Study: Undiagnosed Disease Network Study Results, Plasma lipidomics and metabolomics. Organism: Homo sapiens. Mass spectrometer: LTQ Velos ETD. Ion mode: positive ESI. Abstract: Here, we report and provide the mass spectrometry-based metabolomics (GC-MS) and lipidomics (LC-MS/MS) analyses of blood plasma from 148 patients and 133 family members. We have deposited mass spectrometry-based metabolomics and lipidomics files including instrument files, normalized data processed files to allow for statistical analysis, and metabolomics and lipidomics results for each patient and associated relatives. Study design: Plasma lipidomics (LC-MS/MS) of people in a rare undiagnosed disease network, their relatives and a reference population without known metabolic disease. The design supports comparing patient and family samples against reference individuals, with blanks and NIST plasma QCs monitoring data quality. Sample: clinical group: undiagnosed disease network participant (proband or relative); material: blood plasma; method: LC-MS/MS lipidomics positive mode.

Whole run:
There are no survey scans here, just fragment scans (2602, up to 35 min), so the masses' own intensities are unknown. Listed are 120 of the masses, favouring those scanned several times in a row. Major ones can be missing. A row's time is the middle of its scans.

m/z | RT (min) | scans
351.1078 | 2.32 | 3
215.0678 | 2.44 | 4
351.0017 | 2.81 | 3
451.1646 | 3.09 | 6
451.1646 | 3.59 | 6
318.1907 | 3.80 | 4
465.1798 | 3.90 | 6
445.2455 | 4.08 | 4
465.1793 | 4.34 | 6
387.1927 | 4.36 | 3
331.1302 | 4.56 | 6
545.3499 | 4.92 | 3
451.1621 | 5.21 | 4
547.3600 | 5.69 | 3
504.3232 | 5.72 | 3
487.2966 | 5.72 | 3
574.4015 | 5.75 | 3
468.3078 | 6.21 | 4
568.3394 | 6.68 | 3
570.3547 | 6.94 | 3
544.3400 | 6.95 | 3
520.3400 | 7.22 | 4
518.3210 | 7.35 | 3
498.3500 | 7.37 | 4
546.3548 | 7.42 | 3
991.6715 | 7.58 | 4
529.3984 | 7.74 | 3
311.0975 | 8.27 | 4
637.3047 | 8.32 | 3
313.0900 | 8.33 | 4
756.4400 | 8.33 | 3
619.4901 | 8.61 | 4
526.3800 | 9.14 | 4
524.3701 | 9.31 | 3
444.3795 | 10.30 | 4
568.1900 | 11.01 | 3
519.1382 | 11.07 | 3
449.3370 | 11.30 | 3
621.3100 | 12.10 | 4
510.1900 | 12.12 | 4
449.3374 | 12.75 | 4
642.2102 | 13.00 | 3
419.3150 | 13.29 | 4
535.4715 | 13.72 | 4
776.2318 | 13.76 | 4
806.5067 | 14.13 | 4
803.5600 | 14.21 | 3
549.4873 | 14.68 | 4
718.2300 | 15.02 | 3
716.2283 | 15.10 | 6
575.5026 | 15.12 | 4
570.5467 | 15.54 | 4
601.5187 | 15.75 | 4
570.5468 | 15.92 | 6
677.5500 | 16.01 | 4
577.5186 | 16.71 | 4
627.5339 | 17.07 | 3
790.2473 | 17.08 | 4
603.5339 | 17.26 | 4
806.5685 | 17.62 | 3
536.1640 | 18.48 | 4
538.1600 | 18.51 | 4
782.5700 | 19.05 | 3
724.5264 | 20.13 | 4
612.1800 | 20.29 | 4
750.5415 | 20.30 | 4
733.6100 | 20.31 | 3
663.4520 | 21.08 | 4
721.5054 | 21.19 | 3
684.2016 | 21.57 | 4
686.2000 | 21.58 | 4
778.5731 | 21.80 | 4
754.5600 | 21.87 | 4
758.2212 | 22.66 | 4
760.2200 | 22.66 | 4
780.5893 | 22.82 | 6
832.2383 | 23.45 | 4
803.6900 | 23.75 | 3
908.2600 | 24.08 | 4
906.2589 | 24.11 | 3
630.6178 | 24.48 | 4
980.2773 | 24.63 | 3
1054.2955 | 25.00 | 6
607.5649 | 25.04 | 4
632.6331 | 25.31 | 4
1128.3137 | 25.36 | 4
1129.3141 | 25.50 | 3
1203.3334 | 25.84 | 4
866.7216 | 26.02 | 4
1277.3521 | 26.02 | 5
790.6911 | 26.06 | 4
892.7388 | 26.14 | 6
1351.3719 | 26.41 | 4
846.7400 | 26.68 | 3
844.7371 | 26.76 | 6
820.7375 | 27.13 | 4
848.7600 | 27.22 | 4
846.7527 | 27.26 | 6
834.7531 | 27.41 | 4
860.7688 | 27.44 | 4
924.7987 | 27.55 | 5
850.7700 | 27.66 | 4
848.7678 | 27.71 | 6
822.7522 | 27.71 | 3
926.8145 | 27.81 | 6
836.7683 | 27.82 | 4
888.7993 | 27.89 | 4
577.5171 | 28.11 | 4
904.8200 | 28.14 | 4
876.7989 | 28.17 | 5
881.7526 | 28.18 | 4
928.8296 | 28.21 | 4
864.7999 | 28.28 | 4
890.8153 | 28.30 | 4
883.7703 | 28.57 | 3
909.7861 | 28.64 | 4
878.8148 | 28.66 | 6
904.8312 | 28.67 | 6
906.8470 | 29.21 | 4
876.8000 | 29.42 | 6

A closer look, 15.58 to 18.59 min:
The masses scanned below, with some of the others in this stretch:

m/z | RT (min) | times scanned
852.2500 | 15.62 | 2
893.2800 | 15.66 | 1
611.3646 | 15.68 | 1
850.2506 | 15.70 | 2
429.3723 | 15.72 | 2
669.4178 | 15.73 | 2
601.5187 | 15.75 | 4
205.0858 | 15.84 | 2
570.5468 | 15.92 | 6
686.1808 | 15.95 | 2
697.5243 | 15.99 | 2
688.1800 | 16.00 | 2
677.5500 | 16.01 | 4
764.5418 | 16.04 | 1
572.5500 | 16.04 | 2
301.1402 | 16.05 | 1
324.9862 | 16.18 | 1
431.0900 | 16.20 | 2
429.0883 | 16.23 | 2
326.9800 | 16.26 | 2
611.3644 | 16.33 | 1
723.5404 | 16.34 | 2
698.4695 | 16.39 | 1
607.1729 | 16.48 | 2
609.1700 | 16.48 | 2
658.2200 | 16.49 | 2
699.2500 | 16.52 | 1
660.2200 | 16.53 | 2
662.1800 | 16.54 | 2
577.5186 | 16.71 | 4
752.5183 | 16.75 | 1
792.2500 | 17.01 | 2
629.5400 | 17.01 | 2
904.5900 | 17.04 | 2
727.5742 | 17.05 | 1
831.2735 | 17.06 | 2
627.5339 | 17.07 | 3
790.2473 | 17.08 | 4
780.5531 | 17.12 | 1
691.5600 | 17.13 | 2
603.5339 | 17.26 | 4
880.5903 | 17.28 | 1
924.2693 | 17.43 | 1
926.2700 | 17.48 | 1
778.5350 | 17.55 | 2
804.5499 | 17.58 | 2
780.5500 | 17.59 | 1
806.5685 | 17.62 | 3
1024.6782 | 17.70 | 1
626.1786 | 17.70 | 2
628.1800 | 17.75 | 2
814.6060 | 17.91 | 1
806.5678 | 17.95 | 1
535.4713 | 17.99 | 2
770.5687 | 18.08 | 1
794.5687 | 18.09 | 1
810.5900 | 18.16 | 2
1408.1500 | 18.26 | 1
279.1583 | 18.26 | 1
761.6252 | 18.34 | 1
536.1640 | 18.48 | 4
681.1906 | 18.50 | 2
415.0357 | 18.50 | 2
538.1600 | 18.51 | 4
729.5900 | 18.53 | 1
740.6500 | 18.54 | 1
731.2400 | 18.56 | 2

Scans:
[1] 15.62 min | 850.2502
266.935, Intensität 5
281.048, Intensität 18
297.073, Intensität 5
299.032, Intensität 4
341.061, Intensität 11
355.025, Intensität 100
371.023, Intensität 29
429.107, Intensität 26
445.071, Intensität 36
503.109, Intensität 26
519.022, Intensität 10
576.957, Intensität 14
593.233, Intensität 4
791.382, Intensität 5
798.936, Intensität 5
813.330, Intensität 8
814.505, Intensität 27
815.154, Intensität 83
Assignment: Likely siloxane background ion. This scan alone may not settle the call. Confidence 0.93.

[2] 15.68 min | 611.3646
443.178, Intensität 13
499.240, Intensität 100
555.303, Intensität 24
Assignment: Best ion formula, uncertain: C40H52O3P+. Confidence 0.66.
Candidates for C40H51O3P [M+H]+, with the chance of each:
  CC(C)(C)c1ccc(OP(Oc2ccc(-c3ccccc3)cc2)Oc2ccc(C(C)(C)C)cc2C(C)(C)C)c(C(C)(C)C)c1 (in silico) (0.10)
  something else (0.90)
Peaks:
  m/z 555.303 C36H44O3P+
  m/z 499.240 C32H36O3P+
  m/z 443.178 C28H28O3P+

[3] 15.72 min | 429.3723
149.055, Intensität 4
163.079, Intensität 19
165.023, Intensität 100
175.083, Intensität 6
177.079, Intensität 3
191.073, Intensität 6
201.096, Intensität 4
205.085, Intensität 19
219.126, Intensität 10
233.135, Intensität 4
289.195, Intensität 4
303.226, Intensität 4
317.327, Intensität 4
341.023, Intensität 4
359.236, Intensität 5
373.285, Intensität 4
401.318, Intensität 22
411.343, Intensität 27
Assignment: Ion formula C29H49O2+; adduct and structure open. This scan alone may not settle the call. Some main peaks are unassigned, so the spectrum may be mixed.

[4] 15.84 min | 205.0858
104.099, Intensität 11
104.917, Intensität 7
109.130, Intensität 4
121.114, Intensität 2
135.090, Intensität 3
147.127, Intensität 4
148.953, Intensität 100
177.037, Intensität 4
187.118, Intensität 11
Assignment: Best ion formula, uncertain: C12H13O3+. This scan alone may not settle the call. Some main peaks are unassigned, so the spectrum may be mixed.

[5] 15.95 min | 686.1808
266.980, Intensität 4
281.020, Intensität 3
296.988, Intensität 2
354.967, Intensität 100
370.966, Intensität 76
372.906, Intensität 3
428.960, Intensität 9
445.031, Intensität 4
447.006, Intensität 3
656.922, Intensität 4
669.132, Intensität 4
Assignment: Likely siloxane background ion. This scan alone may not settle the call. Confidence 0.93.

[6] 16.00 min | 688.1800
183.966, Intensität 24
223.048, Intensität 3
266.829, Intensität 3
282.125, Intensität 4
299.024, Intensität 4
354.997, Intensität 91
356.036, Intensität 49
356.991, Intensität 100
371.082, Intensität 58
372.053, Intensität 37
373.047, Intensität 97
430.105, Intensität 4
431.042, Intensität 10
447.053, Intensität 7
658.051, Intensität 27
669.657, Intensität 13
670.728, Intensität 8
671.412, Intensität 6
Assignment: Likely siloxane background ion. This scan alone may not settle the call. Confidence 0.93.

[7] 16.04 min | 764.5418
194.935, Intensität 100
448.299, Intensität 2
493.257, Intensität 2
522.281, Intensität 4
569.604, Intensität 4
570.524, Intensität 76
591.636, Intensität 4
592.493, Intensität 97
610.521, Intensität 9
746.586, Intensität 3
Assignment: Best ion formula, uncertain: C40H79NO10P+. This scan alone may not settle the call. Confidence 0.71.
Peaks:
  m/z 592.493 C36H66NO5+
  m/z 570.524 C38H68NO2+
  m/z 522.281 C24H45NO9P+

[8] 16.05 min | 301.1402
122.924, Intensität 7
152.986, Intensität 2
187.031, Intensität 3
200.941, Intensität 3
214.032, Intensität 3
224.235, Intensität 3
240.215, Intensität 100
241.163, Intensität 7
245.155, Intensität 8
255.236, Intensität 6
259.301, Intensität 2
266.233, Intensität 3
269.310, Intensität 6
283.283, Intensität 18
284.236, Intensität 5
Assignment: Ion formula C16H22NaO4+; adduct and structure open. This ion alone may not settle the call.

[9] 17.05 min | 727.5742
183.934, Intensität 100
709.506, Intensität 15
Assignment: Best ion formula, uncertain: C41H80N2O6P+. This scan alone may not settle the call. Some main peaks are unassigned, so the spectrum may be mixed.

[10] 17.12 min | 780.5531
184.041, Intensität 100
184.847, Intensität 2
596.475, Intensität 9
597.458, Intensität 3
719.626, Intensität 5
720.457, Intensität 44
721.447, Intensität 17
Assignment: Best ion formula, uncertain: C44H79NO8P+. Some main peaks are unassigned, so the spectrum may be mixed.

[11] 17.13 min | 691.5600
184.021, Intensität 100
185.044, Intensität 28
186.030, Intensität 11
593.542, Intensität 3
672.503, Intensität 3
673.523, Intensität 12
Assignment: Likely inorganic or metal-containing ion. This scan alone may not settle the call. Confidence 0.57.

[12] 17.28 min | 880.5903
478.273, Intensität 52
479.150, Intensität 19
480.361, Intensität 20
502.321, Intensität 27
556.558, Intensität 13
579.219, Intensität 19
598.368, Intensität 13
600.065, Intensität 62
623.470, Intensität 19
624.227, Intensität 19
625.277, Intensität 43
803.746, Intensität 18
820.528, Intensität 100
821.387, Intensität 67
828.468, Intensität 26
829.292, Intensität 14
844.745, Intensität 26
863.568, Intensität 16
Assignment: Best ion formula, uncertain: C45H87NO13P+. This scan alone may not settle the call.

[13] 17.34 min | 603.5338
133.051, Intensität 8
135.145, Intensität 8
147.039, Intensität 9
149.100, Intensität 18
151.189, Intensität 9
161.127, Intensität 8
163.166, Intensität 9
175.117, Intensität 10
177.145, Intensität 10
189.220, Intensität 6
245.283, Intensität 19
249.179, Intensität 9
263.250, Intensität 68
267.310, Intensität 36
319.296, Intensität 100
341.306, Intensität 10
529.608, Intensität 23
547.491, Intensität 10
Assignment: Best ion formula, uncertain: C39H71O4+. Some main peaks are unassigned, so the spectrum may be mixed.

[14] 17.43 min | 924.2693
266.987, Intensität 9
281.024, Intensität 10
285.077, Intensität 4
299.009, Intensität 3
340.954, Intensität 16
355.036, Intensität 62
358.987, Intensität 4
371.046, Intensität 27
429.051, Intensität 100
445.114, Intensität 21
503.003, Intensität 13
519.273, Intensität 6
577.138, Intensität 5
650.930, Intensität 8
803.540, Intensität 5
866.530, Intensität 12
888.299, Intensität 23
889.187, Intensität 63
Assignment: Likely siloxane background ion. This scan alone may not settle the call. Confidence 0.93.

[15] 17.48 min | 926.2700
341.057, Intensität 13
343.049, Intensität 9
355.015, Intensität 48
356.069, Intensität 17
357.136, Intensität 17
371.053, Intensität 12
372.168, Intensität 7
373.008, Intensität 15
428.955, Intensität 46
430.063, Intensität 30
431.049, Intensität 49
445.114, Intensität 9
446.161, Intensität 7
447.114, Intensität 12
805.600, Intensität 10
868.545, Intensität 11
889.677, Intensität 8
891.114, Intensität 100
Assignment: Likely siloxane background ion. This scan alone may not settle the call. Confidence 0.90.

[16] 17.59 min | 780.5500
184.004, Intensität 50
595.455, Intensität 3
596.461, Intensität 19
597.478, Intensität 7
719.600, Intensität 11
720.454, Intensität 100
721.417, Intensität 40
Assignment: Best ion formula, uncertain: C44H79NO8P+. Some main peaks are unassigned, so the spectrum may be mixed.

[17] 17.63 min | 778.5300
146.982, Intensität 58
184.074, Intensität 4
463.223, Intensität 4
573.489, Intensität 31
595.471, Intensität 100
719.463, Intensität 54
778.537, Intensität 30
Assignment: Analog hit: PC 34:1 | [M+Na]+ | delta -4.0313 | -H4. Likely C42H78NO8P, observed as [M+Na]+. Probably four fewer hydrogens (two more double bonds or rings); the site is not known. The link is tentative.
Peaks:
  m/z 778.537 precursor
  m/z 146.982 C2H5NaO4P+

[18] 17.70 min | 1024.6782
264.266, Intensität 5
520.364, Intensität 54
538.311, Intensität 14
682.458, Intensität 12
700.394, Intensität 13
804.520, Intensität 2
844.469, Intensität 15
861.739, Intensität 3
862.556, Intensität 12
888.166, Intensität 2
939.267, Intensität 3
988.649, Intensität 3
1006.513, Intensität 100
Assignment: Best ion formula, uncertain: C52H98NO18+. This scan alone may not settle the call. Some main peaks are unassigned, so the spectrum may be mixed.

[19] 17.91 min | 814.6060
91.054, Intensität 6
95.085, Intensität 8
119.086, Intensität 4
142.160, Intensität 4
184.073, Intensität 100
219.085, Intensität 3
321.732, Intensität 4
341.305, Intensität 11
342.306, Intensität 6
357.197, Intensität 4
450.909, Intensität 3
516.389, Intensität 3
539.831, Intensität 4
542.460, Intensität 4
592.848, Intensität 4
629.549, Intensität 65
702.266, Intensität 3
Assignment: Low-mass fragments fit 95.085 C7H11+, 91.054 C7H7+.

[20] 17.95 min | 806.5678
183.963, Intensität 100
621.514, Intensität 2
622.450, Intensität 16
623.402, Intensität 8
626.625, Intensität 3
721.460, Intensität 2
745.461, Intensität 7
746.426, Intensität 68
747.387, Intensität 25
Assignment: Best ion formula, uncertain: C46H81NO8P+.

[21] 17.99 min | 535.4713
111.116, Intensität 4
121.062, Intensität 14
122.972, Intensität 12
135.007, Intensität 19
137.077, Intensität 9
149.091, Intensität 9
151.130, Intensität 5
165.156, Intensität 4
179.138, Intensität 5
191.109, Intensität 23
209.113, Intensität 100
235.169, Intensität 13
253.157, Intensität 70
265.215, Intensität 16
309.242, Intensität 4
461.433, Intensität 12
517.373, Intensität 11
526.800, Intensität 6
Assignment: Ion formula C34H63O4+; adduct and structure open. This scan alone may not settle the call.

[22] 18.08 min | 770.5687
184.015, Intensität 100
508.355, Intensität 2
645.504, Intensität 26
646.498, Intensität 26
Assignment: Ion formula C43H81NO8P+; adduct and structure open. Confidence 0.92. Class: Glycerophospholipids. This scan alone may not settle the call.

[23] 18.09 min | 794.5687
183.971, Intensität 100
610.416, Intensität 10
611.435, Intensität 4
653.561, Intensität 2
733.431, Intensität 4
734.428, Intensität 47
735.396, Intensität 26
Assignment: Best ion formula, uncertain: C45H81NO8P+. This scan alone may not settle the call. Some main peaks are unassigned, so the spectrum may be mixed.

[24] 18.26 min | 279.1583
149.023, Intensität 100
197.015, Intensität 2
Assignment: Likely formula C16H22O4 ([M+H]+, ion C16H23O4+). Confidence 0.77.
Candidates for C16H22O4 [M+H]+, with the chance of each:
  Dibutyl phthalate, CCCCOC(=O)c1ccccc1C(=O)OCCCC (0.27)
  Diisobutyl phthalate, CC(C)COC(=O)c1ccccc1C(=O)OCC(C)C (0.07)
  Octyl hydrogen phthalate, CCCCCCCCOC(=O)c1ccccc1C(=O)O (0.06)
  something else (0.60)
Peaks:
  m/z 149.023 C8H5O3+

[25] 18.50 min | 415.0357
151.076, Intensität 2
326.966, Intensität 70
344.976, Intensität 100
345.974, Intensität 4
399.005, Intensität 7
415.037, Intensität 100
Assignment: Likely inorganic or metal-containing ion. Confidence 0.80.

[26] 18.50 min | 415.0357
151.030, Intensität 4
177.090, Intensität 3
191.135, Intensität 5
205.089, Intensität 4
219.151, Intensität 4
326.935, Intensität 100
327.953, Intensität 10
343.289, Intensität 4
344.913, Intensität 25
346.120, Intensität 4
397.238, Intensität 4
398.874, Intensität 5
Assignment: Likely inorganic or metal-containing ion. This scan alone may not settle the call. Confidence 0.78.

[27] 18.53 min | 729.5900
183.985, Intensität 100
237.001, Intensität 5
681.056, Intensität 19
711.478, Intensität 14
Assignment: Best ion formula, uncertain: C41H82N2O6P+. This scan alone may not settle the call. Some main peaks are unassigned, so the spectrum may be mixed.

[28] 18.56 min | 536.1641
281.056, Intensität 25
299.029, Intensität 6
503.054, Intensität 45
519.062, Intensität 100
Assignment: Likely siloxane background ion. This scan alone may not settle the call. Confidence 0.93.

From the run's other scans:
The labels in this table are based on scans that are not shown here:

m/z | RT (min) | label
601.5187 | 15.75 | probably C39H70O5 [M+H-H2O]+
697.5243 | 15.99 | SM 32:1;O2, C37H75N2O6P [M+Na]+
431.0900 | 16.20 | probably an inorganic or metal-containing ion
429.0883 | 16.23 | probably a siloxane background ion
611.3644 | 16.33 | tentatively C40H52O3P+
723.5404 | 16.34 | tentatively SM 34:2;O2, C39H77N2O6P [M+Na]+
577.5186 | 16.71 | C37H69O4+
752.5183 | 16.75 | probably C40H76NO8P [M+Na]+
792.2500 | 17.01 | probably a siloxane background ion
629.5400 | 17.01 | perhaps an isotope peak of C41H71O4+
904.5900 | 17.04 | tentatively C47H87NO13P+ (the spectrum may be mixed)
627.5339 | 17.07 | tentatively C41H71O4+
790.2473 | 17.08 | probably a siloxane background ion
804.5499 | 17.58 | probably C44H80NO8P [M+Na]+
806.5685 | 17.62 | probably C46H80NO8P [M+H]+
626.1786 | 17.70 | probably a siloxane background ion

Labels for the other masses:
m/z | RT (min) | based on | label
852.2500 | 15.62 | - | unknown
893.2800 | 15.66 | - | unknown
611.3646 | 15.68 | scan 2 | tentatively C40H52O3P+
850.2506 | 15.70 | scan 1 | probably a siloxane background ion
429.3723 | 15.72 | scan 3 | probably C29H49O2+ (the spectrum may be mixed)
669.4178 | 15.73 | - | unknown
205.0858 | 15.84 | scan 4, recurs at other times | tentatively C12H13O3+ (the spectrum may be mixed) (perhaps background, or a peak's tail)
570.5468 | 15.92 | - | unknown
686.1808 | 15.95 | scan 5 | probably a siloxane background ion
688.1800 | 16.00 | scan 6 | probably a siloxane background ion
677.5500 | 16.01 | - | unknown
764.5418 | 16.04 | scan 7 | tentatively C40H79NO10P+
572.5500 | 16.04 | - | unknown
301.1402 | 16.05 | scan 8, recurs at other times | probably C16H22NaO4+ (perhaps background, or a peak's tail)
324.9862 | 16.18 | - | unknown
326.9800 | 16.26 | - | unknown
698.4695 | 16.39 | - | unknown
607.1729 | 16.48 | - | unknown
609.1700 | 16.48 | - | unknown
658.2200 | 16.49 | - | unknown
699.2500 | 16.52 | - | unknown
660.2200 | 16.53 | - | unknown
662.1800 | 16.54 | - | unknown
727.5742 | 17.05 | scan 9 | tentatively C41H80N2O6P+ (the spectrum may be mixed)
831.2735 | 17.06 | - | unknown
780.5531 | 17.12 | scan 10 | tentatively C44H79NO8P+ (the spectrum may be mixed)
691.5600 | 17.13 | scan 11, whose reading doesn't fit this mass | unknown
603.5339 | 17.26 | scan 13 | tentatively C39H71O4+ (the spectrum may be mixed)
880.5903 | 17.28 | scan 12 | tentatively C45H87NO13P+
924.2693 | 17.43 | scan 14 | probably a siloxane background ion
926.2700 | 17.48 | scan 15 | probably a siloxane background ion
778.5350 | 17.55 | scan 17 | probably C42H78NO8P [M+Na]+
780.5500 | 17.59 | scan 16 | tentatively C44H79NO8P+ (the spectrum may be mixed)
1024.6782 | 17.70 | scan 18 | tentatively C52H98NO18+ (the spectrum may be mixed)
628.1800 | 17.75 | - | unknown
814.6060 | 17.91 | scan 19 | unknown
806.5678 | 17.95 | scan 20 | tentatively C46H81NO8P+
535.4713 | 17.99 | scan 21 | probably C34H63O4+
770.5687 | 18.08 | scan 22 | probably C43H81NO8P+
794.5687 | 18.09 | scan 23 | tentatively C45H81NO8P+ (the spectrum may be mixed)
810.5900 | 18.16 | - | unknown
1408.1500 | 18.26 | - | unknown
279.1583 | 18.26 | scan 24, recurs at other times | probably C16H22O4 [M+H]+ (perhaps background, or a peak's tail)
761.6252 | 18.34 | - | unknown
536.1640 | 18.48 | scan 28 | probably a siloxane background ion
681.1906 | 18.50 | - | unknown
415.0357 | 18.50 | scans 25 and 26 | probably an inorganic or metal-containing ion
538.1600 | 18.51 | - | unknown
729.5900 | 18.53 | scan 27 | tentatively C41H82N2O6P+ (the spectrum may be mixed)
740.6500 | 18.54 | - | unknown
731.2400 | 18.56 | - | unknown